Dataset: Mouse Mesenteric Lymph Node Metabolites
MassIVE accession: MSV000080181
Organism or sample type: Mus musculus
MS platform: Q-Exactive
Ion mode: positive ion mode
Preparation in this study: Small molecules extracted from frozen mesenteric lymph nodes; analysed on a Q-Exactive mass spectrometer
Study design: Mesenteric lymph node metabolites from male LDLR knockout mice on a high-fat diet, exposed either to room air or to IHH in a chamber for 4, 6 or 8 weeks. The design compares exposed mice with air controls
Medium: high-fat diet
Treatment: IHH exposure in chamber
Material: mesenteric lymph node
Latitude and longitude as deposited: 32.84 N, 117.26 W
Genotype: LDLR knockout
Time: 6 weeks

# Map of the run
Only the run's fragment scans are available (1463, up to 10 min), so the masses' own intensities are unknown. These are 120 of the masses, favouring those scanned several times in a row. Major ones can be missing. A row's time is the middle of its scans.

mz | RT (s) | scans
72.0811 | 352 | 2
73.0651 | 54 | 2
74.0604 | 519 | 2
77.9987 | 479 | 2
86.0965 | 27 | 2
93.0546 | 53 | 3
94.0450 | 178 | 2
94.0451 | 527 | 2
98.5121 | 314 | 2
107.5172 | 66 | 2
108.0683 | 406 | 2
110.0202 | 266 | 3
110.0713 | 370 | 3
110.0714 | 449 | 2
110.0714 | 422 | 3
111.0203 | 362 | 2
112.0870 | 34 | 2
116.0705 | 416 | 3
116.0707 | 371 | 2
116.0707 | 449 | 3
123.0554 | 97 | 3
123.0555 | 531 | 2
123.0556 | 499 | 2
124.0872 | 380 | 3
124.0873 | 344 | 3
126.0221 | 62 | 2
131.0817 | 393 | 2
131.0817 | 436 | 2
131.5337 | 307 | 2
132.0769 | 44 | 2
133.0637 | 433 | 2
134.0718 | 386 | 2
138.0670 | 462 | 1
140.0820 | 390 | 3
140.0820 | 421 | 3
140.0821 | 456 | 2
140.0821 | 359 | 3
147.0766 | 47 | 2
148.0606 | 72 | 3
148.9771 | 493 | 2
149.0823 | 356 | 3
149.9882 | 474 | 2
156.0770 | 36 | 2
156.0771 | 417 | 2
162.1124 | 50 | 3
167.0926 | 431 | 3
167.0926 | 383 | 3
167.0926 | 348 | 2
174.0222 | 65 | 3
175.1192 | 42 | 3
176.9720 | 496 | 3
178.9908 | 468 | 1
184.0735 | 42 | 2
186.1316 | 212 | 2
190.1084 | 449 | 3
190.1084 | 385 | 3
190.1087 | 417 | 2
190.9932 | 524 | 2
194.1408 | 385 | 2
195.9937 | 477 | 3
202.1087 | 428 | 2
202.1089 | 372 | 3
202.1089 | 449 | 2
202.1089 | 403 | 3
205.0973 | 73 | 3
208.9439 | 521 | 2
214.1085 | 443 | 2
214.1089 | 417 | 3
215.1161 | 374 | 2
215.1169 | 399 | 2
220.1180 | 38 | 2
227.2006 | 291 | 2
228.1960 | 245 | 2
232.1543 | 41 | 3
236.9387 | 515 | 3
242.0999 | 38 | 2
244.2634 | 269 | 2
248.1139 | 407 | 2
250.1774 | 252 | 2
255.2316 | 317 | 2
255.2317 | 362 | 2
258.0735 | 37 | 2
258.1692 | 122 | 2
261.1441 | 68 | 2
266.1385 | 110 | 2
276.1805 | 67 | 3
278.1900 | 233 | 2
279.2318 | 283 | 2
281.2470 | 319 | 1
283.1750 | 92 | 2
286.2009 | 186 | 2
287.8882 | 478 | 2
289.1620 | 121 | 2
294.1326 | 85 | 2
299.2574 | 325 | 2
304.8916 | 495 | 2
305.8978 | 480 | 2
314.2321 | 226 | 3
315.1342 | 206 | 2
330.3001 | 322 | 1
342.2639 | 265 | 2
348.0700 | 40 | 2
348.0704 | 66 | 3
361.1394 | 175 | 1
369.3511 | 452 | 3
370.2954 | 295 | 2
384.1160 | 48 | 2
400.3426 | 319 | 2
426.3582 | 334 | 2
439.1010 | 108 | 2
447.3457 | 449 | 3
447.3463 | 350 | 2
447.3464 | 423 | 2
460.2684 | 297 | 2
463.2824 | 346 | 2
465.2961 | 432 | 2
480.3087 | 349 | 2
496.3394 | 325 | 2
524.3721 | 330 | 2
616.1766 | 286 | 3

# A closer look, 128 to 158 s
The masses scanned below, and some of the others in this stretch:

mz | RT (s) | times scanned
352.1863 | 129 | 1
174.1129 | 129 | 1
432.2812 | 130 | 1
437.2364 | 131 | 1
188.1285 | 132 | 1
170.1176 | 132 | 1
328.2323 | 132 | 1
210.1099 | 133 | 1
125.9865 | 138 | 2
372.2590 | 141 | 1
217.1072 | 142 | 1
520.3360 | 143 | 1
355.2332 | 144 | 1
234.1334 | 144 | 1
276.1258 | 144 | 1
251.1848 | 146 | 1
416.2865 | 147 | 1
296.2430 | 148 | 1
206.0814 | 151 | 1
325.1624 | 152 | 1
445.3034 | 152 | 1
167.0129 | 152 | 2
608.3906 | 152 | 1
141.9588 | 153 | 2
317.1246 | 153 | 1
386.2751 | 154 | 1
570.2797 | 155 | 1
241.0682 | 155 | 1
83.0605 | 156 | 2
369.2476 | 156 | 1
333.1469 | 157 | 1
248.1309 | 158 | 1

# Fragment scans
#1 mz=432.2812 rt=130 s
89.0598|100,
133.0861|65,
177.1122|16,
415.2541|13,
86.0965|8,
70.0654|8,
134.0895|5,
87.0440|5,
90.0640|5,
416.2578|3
[M+NH4]+ of C18H38O10, probably Nonaethylene glycol, OCCOCCOCCOCCOCCOCCOCCOCCOCCO. Likely class: Organooxygen compounds.
Candidates for C18H38O10 [M+NH4]+, with the chance of each: Nonaethylene glycol, OCCOCCOCCOCCOCCOCCOCCOCCOCCO: 0.86 | none of these: 0.14
Peak assignments: m/z 87.0440 C4H7O2+ | m/z 89.0598 C4H9O2+ | m/z 133.0861 C6H13O3+ | m/z 177.1122 C8H17O4+ | m/z 415.2541 C18H39O10+ (NH3 lost)

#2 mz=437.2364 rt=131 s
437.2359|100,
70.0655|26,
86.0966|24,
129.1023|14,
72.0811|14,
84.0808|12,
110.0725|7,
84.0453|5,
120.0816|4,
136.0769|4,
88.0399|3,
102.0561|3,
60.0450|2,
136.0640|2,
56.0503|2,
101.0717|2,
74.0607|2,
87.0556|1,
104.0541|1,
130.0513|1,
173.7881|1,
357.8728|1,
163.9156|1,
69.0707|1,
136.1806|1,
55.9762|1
Comes out with scan 1, and together they fit one molecule, C18H38O10, as [M+NH4]+ there and [M+Na]+ here. Without that clue: Fragments with one fitting formula: 136.0769 C8H10NO+, 120.0816 C8H10N+, 102.0561 C4H8NO2+, 101.0717 C4H9N2O+, 88.0399 C3H6NO2+, 87.0556 C3H7N2O+, 86.0966 C5H12N+, 84.0808 C5H10N+, 84.0453 C4H6NO+, 74.0607 C3H8NO+, 72.0811 C4H10N+, 70.0655 C4H8N+, 60.0450 C2H6NO+, 56.0503 C3H6N+. Possible markers: 136.0769 (tyrosine immonium), 120.0816 (phenylalanine immonium), 86.0966 (leucine or isoleucine immonium).

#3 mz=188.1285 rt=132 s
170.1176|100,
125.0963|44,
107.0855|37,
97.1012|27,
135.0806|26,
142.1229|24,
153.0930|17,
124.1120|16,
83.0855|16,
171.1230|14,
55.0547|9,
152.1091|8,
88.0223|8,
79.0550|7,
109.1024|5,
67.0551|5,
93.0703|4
Tentatively 9-amino-9-oxononanoic acid, NC(=O)CCCCCCCC(=O)O (C9H17NO3, [M+H]+). Likely class: Fatty Acyls.
Candidates for C9H17NO3 [M+H]+, with the chance of each: 9-amino-9-oxononanoic acid, NC(=O)CCCCCCCC(=O)O: 0.52 | 8-amino-7-oxononanoic acid, CC(N)C(=O)CCCCCC(=O)O: 0.07 | 8-amino-2-methyl-8-oxooctanoic acid, CC(CCCCCC(N)=O)C(=O)O: 0.05 | none of these: 0.36
Peak assignments: m/z 55.0547 C4H7+ (C5H11NO3 lost) | m/z 67.0551 C5H7+ (C4H11NO3 lost) | m/z 79.0550 C6H7+ | m/z 83.0855 C6H11+ (C3H7NO3 lost) | m/z 97.1012 C7H13+ (C2H5NO3 lost) | m/z 107.0855 C8H11+ | m/z 109.1024 C8H13+ (CH5NO3 lost) | m/z 124.1120 C8H14N+ (CH2O2 + H2O lost) | m/z 125.0963 C8H13O+ (CH5NO2 lost) | m/z 135.0806 C9H11O+ (2 H2O + NH3 lost) | m/z 142.1229 C8H16NO+ (CH2O2 lost) | m/z 170.1176 C9H16NO2+ (H2O lost)

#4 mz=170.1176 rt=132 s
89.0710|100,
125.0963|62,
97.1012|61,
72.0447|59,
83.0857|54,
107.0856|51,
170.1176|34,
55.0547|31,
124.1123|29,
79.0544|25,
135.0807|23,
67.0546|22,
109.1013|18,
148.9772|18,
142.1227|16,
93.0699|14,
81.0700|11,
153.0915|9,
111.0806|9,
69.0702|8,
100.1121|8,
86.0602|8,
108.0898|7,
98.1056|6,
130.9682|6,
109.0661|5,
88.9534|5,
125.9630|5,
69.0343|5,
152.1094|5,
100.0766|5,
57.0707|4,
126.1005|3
Comes out with scan 3, and together they fit one molecule, C9H17NO3, as [M+H]+ there and [M+H-H2O]+ here. The ion is then C9H16NO2+.
Peak assignments: m/z 55.0547 C4H7+ (C5H9NO2 lost) | m/z 57.0707 C4H9+ (C5H7NO2 lost) | m/z 67.0546 C5H7+ (C4H9NO2 lost) | m/z 69.0343 C4H5O+ (C5H11NO lost) | m/z 69.0702 C5H9+ (C4H7NO2 lost) | m/z 72.0447 C3H6NO+ (C6H10O lost) | m/z 79.0544 C6H7+ (C3H9NO2 lost) | m/z 81.0700 C6H9+ (C3H7NO2 lost) | m/z 83.0857 C6H11+ (C3H5NO2 lost) | m/z 86.0602 C4H8NO+ (C5H8O lost) | m/z 93.0699 C7H9+ (C2H7NO2 lost) | m/z 97.1012 C7H13+ (C2H3NO2 lost) | m/z 100.0766 C5H10NO+ (C4H6O lost) | m/z 100.1121 C6H14N+ (C3H2O2 lost) | m/z 107.0856 C8H11+ (CH5NO2 lost) | m/z 109.1013 C8H13+ (CH3NO2 lost) | m/z 111.0806 C7H11O+ (C2H5NO lost) | m/z 124.1123 C8H14N+ (CH2O2 lost) | m/z 125.0963 C8H13O+ (CH3NO lost) | m/z 135.0807 C9H11O+ (H2O + NH3 lost) | m/z 142.1227 C8H16NO+ (CO lost) | m/z 153.0915 C9H13O2+ (NH3 lost) | m/z 170.1176 C9H16NO2+ (precursor)

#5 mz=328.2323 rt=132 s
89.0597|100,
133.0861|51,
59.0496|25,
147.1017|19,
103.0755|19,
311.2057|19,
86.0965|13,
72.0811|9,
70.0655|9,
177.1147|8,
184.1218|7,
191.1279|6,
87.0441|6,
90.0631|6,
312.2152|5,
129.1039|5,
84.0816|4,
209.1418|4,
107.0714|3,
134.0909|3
Tentatively COCCOCCOCCOCCOCCOCCOC (C14H30O7, [M+NH4]+). Likely class: Organooxygen compounds.
Candidates for C14H30O7 [M+NH4]+, with the chance of each: COCCOCCOCCOCCOCCOCCOC: 0.58 | none of these: 0.42
Peak assignments: m/z 59.0496 C3H7O+ | m/z 87.0441 C4H7O2+ | m/z 89.0597 C4H9O2+ | m/z 103.0755 C5H11O2+ | m/z 133.0861 C6H13O3+ | m/z 147.1017 C7H15O3+ | m/z 311.2057 C14H31O7+ (NH3 lost)

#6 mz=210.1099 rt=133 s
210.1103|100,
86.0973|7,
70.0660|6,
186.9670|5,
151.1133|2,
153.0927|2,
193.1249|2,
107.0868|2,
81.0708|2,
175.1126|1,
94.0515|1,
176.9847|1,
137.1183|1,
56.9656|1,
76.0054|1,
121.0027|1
Comes out with scan 3, and together they fit one molecule, C9H17NO3, as [M+H]+ there and [M+Na]+ here. That would make the ion C9H17NNaO3+.

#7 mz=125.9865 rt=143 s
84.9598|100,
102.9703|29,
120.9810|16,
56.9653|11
Likely calcium adduct ion: CaC3H4NO2+.

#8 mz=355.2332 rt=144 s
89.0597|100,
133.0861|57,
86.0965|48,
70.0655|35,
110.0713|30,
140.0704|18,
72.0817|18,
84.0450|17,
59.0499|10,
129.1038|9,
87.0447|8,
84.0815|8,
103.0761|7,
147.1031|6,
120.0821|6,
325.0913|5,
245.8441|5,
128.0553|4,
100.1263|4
Fragments with one fitting formula: 103.0761 C5H11O2+, 89.0597 C4H9O2+, 87.0447 C4H7O2+, 86.0965 C5H12N+, 84.0815 C5H10N+, 84.0450 C4H6NO+, 72.0817 C4H10N+, 70.0655 C4H8N+, 59.0499 C3H7O+. Possible markers: 89.0597 (polyethylene glycol unit), 86.0965 (leucine or isoleucine immonium), 84.0450 (glutamate or glutamine fragment). Candidate ion formulas, none certain: C17H31N4O4+ 0.27.

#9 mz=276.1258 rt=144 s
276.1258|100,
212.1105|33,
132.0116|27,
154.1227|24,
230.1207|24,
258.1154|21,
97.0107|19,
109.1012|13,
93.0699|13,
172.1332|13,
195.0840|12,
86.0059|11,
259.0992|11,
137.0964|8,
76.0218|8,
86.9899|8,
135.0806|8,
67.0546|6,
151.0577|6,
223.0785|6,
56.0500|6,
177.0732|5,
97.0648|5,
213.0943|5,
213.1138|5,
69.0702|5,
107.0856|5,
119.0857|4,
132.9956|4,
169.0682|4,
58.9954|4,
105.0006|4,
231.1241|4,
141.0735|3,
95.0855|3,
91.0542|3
Tentatively 2-(7-carboxyheptyl)-1,3-thiazolidine-4-carboxylic acid, O=C(O)CCCCCCCC1NC(C(=O)O)CS1 (C12H21NO4S, [M+H]+). Likely class: Carboxylic acids and derivatives.
Candidates for C12H21NO4S [M+H]+, with the chance of each: 2-(7-carboxyheptyl)-1,3-thiazolidine-4-carboxylic acid, O=C(O)CCCCCCCC1NC(C(=O)O)CS1: 0.68 | none of these: 0.32
Peak assignments: m/z 56.0500 C3H6N+ | m/z 58.9954 C2H3S+ | m/z 67.0546 C5H7+ | m/z 69.0702 C5H9+ | m/z 76.0218 C2H6NS+ | m/z 86.0059 C3H4NS+ (C9H18O4 lost) | m/z 86.9899 C3H3OS+ (C9H19NO3 lost) | m/z 91.0542 C7H7+ | m/z 93.0699 C7H9+ (C5H13NO4S lost) | m/z 95.0855 C7H11+ (C5H11NO4S lost) | m/z 97.0107 C5H5S+ (C7H17NO4 lost) | m/z 97.0648 C6H9O+ (C6H13NO3S lost) | m/z 105.0006 C3H5O2S+ (C9H17NO2 lost) | m/z 107.0856 C8H11+ (C4H11NO4S lost) | m/z 109.1012 C8H13+ (C4H9NO4S lost) | m/z 119.0857 C9H11+ | m/z 132.0116 C4H6NO2S+ (C8H16O2 lost) | m/z 132.9956 C4H5O3S+ (C8H17NO lost) | m/z 135.0806 C9H11O+ | m/z 137.0964 C9H13O+ (C3H9NO3S lost) | m/z 141.0735 C8H13S+ (C4H9NO4 lost) | m/z 151.0577 C9H11S+ | m/z 154.1227 C9H16NO+ (C3H6O3S lost) | m/z 169.0682 C9H13OS+ (C3H9NO3 lost) | m/z 172.1332 C9H18NO2+ (C3H4O2S lost) | m/z 177.0732 C11H13S+ | m/z 195.0840 C11H15OS+ | m/z 212.1105 C11H18NOS+ (CH2O2 + H2O lost) | m/z 213.0943 C11H17O2S+ (CH5NO2 lost) | m/z 223.0785 C12H15O2S+ (2 H2O + NH3 lost) | m/z 230.1207 C11H20NO2S+ (CH2O2 lost) | m/z 258.1154 C12H20NO3S+ (H2O lost) | m/z 259.0992 C12H19O4S+ (NH3 lost) | m/z 276.1258 C12H22NO4S+ (precursor)

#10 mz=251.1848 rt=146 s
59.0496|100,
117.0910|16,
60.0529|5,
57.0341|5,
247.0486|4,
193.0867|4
Tentatively Tetrapropylene glycol, CC(O)COC(C)COC(C)COC(C)CO (C12H26O5, [M+H]+). Likely class: Organooxygen compounds.
Candidates for C12H26O5 [M+H]+, with the chance of each: Tetrapropylene glycol, CC(O)COC(C)COC(C)COC(C)CO: 0.52 | CC(O)COCC(C)OC(C)COCC(C)O: 0.07 | 1-[2-[2-(2-hydroxypropoxy)propoxy]propoxy]propan-2-ol, CC(O)COCC(C)OCC(C)OCC(C)O: 0.06 | 3-[3-[3-(3-hydroxypropoxy)propoxy]propoxy]propan-1-ol, OCCCOCCCOCCCOCCCO: 0.04 | none of these: 0.31
Peak assignments: m/z 57.0341 C3H5O+ | m/z 59.0496 C3H7O+ (C9H20O4 lost) | m/z 117.0910 C6H13O2+ (C6H14O3 lost)

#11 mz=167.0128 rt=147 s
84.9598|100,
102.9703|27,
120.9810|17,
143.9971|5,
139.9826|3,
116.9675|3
Likely inorganic or metal-containing ion.

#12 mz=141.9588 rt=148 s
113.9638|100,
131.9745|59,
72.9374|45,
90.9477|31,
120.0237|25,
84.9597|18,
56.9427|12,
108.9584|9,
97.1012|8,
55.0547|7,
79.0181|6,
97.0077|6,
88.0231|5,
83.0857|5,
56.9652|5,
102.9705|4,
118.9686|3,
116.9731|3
Likely inorganic or metal-containing ion.

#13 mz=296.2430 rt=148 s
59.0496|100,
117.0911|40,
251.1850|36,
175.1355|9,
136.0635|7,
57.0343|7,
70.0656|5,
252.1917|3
Best ion formula, uncertain: C14H34NO5+.
Candidates for C14H30O5 [M+NH4]+, with the chance of each: CCOCC(C)OCC(C)OCC(C)OCC(C)O: 0.27 | 2-[2-[2-(2-ethoxypropoxy)propoxy]propoxy]propan-1-ol, CCOC(C)COC(C)COC(C)COC(C)CO: 0.08 | CCOCCCOCCCOCCCOCCCO (in silico): 0.03 | none of these: 0.62
Peak assignments: m/z 57.0343 C3H5O+ | m/z 59.0496 C3H7O+ | m/z 117.0911 C6H13O2+ | m/z 251.1850 C12H27O5+ (C2H7N lost)

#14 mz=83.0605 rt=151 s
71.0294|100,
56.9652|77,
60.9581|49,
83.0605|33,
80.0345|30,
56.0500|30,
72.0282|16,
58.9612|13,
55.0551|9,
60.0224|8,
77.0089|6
Best ion formula, uncertain: C4H7N2+. The call may need more than this one scan. Some main peaks are unassigned, so the spectrum may be mixed.

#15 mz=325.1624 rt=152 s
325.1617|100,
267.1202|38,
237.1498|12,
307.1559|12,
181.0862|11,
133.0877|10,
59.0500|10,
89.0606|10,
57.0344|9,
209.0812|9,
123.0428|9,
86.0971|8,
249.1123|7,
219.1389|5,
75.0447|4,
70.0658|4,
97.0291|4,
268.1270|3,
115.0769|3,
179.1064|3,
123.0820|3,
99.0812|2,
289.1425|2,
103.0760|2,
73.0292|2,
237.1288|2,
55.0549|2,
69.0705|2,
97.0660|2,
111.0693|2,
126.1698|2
Fragments with one fitting formula: 103.0760 C5H11O2+, 99.0812 C6H11O+, 97.0291 C5H5O2+, 89.0606 C4H9O2+, 86.0971 C5H12N+, 75.0447 C3H7O2+, 73.0292 C3H5O2+, 70.0658 C4H8N+, 59.0500 C3H7O+, 57.0344 C3H5O+, 55.0549 C4H7+. Possible markers: 89.0606 (polyethylene glycol unit), 86.0971 (leucine or isoleucine immonium).

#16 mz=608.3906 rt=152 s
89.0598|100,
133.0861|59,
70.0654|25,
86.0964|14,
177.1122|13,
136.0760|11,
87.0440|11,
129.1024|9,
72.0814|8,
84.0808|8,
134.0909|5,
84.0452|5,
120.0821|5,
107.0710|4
Best ion formula, uncertain: C26H58NO14+.
Peak assignments: m/z 87.0440 C4H7O2+ | m/z 89.0598 C4H9O2+ | m/z 107.0710 C4H11O3+ | m/z 133.0861 C6H13O3+ | m/z 177.1122 C8H17O4+

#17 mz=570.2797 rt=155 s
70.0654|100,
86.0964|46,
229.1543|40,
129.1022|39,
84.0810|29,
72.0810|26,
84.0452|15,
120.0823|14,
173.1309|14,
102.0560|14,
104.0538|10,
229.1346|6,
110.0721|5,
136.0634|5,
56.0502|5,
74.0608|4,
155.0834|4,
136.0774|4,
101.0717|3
Fragments with one fitting formula: 102.0560 C4H8NO2+, 86.0964 C5H12N+, 84.0810 C5H10N+, 84.0452 C4H6NO+, 72.0810 C4H10N+, 70.0654 C4H8N+. Possible markers: 86.0964 (leucine or isoleucine immonium), 84.0810 (lysine or pipecolate immonium), 70.0654 (proline immonium).

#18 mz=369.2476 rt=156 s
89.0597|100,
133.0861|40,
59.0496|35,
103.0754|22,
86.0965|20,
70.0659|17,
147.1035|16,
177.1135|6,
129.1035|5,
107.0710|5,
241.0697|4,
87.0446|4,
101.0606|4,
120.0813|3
Fragments with one fitting formula: 89.0597 C4H9O2+, 86.0965 C5H12N+, 70.0659 C4H8N+, 59.0496 C3H7O+. Possible markers: 89.0597 (polyethylene glycol unit), 86.0965 (leucine or isoleucine immonium), 70.0659 (proline immonium).

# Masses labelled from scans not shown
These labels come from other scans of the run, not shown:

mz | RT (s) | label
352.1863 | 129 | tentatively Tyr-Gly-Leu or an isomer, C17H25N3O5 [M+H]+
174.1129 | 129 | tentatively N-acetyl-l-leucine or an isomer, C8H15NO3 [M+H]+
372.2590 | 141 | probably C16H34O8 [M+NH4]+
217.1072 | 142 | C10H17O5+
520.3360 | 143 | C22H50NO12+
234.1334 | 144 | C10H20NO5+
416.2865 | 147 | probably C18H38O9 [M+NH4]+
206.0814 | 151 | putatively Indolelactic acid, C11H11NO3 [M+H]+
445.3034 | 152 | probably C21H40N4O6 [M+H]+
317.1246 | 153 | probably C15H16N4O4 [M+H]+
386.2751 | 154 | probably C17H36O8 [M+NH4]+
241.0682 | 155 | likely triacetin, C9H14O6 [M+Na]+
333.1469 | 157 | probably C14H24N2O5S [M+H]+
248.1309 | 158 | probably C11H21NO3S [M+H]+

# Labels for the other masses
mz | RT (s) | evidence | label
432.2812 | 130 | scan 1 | likely Nonaethylene glycol, C18H38O10 [M+NH4]+, usually a lab contaminant
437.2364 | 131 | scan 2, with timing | probably [M+Na]+ of the molecule that gives 432.2812 (likely Nonaethylene glycol), usually a lab contaminant
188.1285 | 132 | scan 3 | tentatively 9-amino-9-oxononanoic acid, C9H17NO3 [M+H]+
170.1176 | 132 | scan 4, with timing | probably [M+H-H2O]+ of the molecule that gives 188.1285 (tentatively 9-amino-9-oxononanoic acid)
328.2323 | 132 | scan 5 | tentatively COCCOCCOCCOCCOCCOCCOC, C14H30O7 [M+NH4]+, usually a lab contaminant
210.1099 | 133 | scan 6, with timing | probably [M+Na]+ of the molecule that gives 188.1285 (tentatively 9-amino-9-oxononanoic acid)
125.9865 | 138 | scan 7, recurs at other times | probably a calcium adduct ion (perhaps background, or a peak's tail)
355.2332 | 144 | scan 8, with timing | probably [M+H]+ of the molecule that gives 372.2590 (C16H34O8)
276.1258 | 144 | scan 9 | tentatively 2-(7-carboxyheptyl)-1,3-thiazolidine-4-carboxylic acid, C12H21NO4S [M+H]+
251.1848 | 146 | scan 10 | tentatively Tetrapropylene glycol, C12H26O5 [M+H]+, usually a lab contaminant
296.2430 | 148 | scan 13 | tentatively C14H34NO5+
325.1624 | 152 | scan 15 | unassigned
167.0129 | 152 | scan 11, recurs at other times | probably an inorganic or metal-containing ion (perhaps background, or a peak's tail)
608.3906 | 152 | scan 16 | tentatively C26H58NO14+
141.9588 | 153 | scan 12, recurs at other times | probably an inorganic or metal-containing ion (perhaps background, or a peak's tail)
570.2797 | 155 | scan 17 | unassigned
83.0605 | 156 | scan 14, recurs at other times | tentatively C4H7N2+ (the spectrum may be mixed) (perhaps background, or a peak's tail)
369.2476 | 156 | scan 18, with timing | probably [M+H]+ of the molecule that gives 386.2751 (C17H36O8)

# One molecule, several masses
- At 130 s, 2 masses probably come from one molecule, likely Nonaethylene glycol (C18H38O10), usually a lab contaminant: 432.2812 [M+NH4]+ and 437.2364 [M+Na]+.
- At 132 s, 3 masses probably come from one molecule, tentatively 9-amino-9-oxononanoic acid (C9H17NO3): 188.1285 [M+H]+, 210.1099 [M+Na]+ and 170.1176 [M+H-H2O]+.
- At 141 s, 2 masses probably come from one molecule, C16H34O8: 372.2590 [M+NH4]+ and 355.2332 [M+H]+.
- At 154 s, 2 masses probably come from one molecule, C17H36O8: 386.2751 [M+NH4]+ and 369.2476 [M+H]+.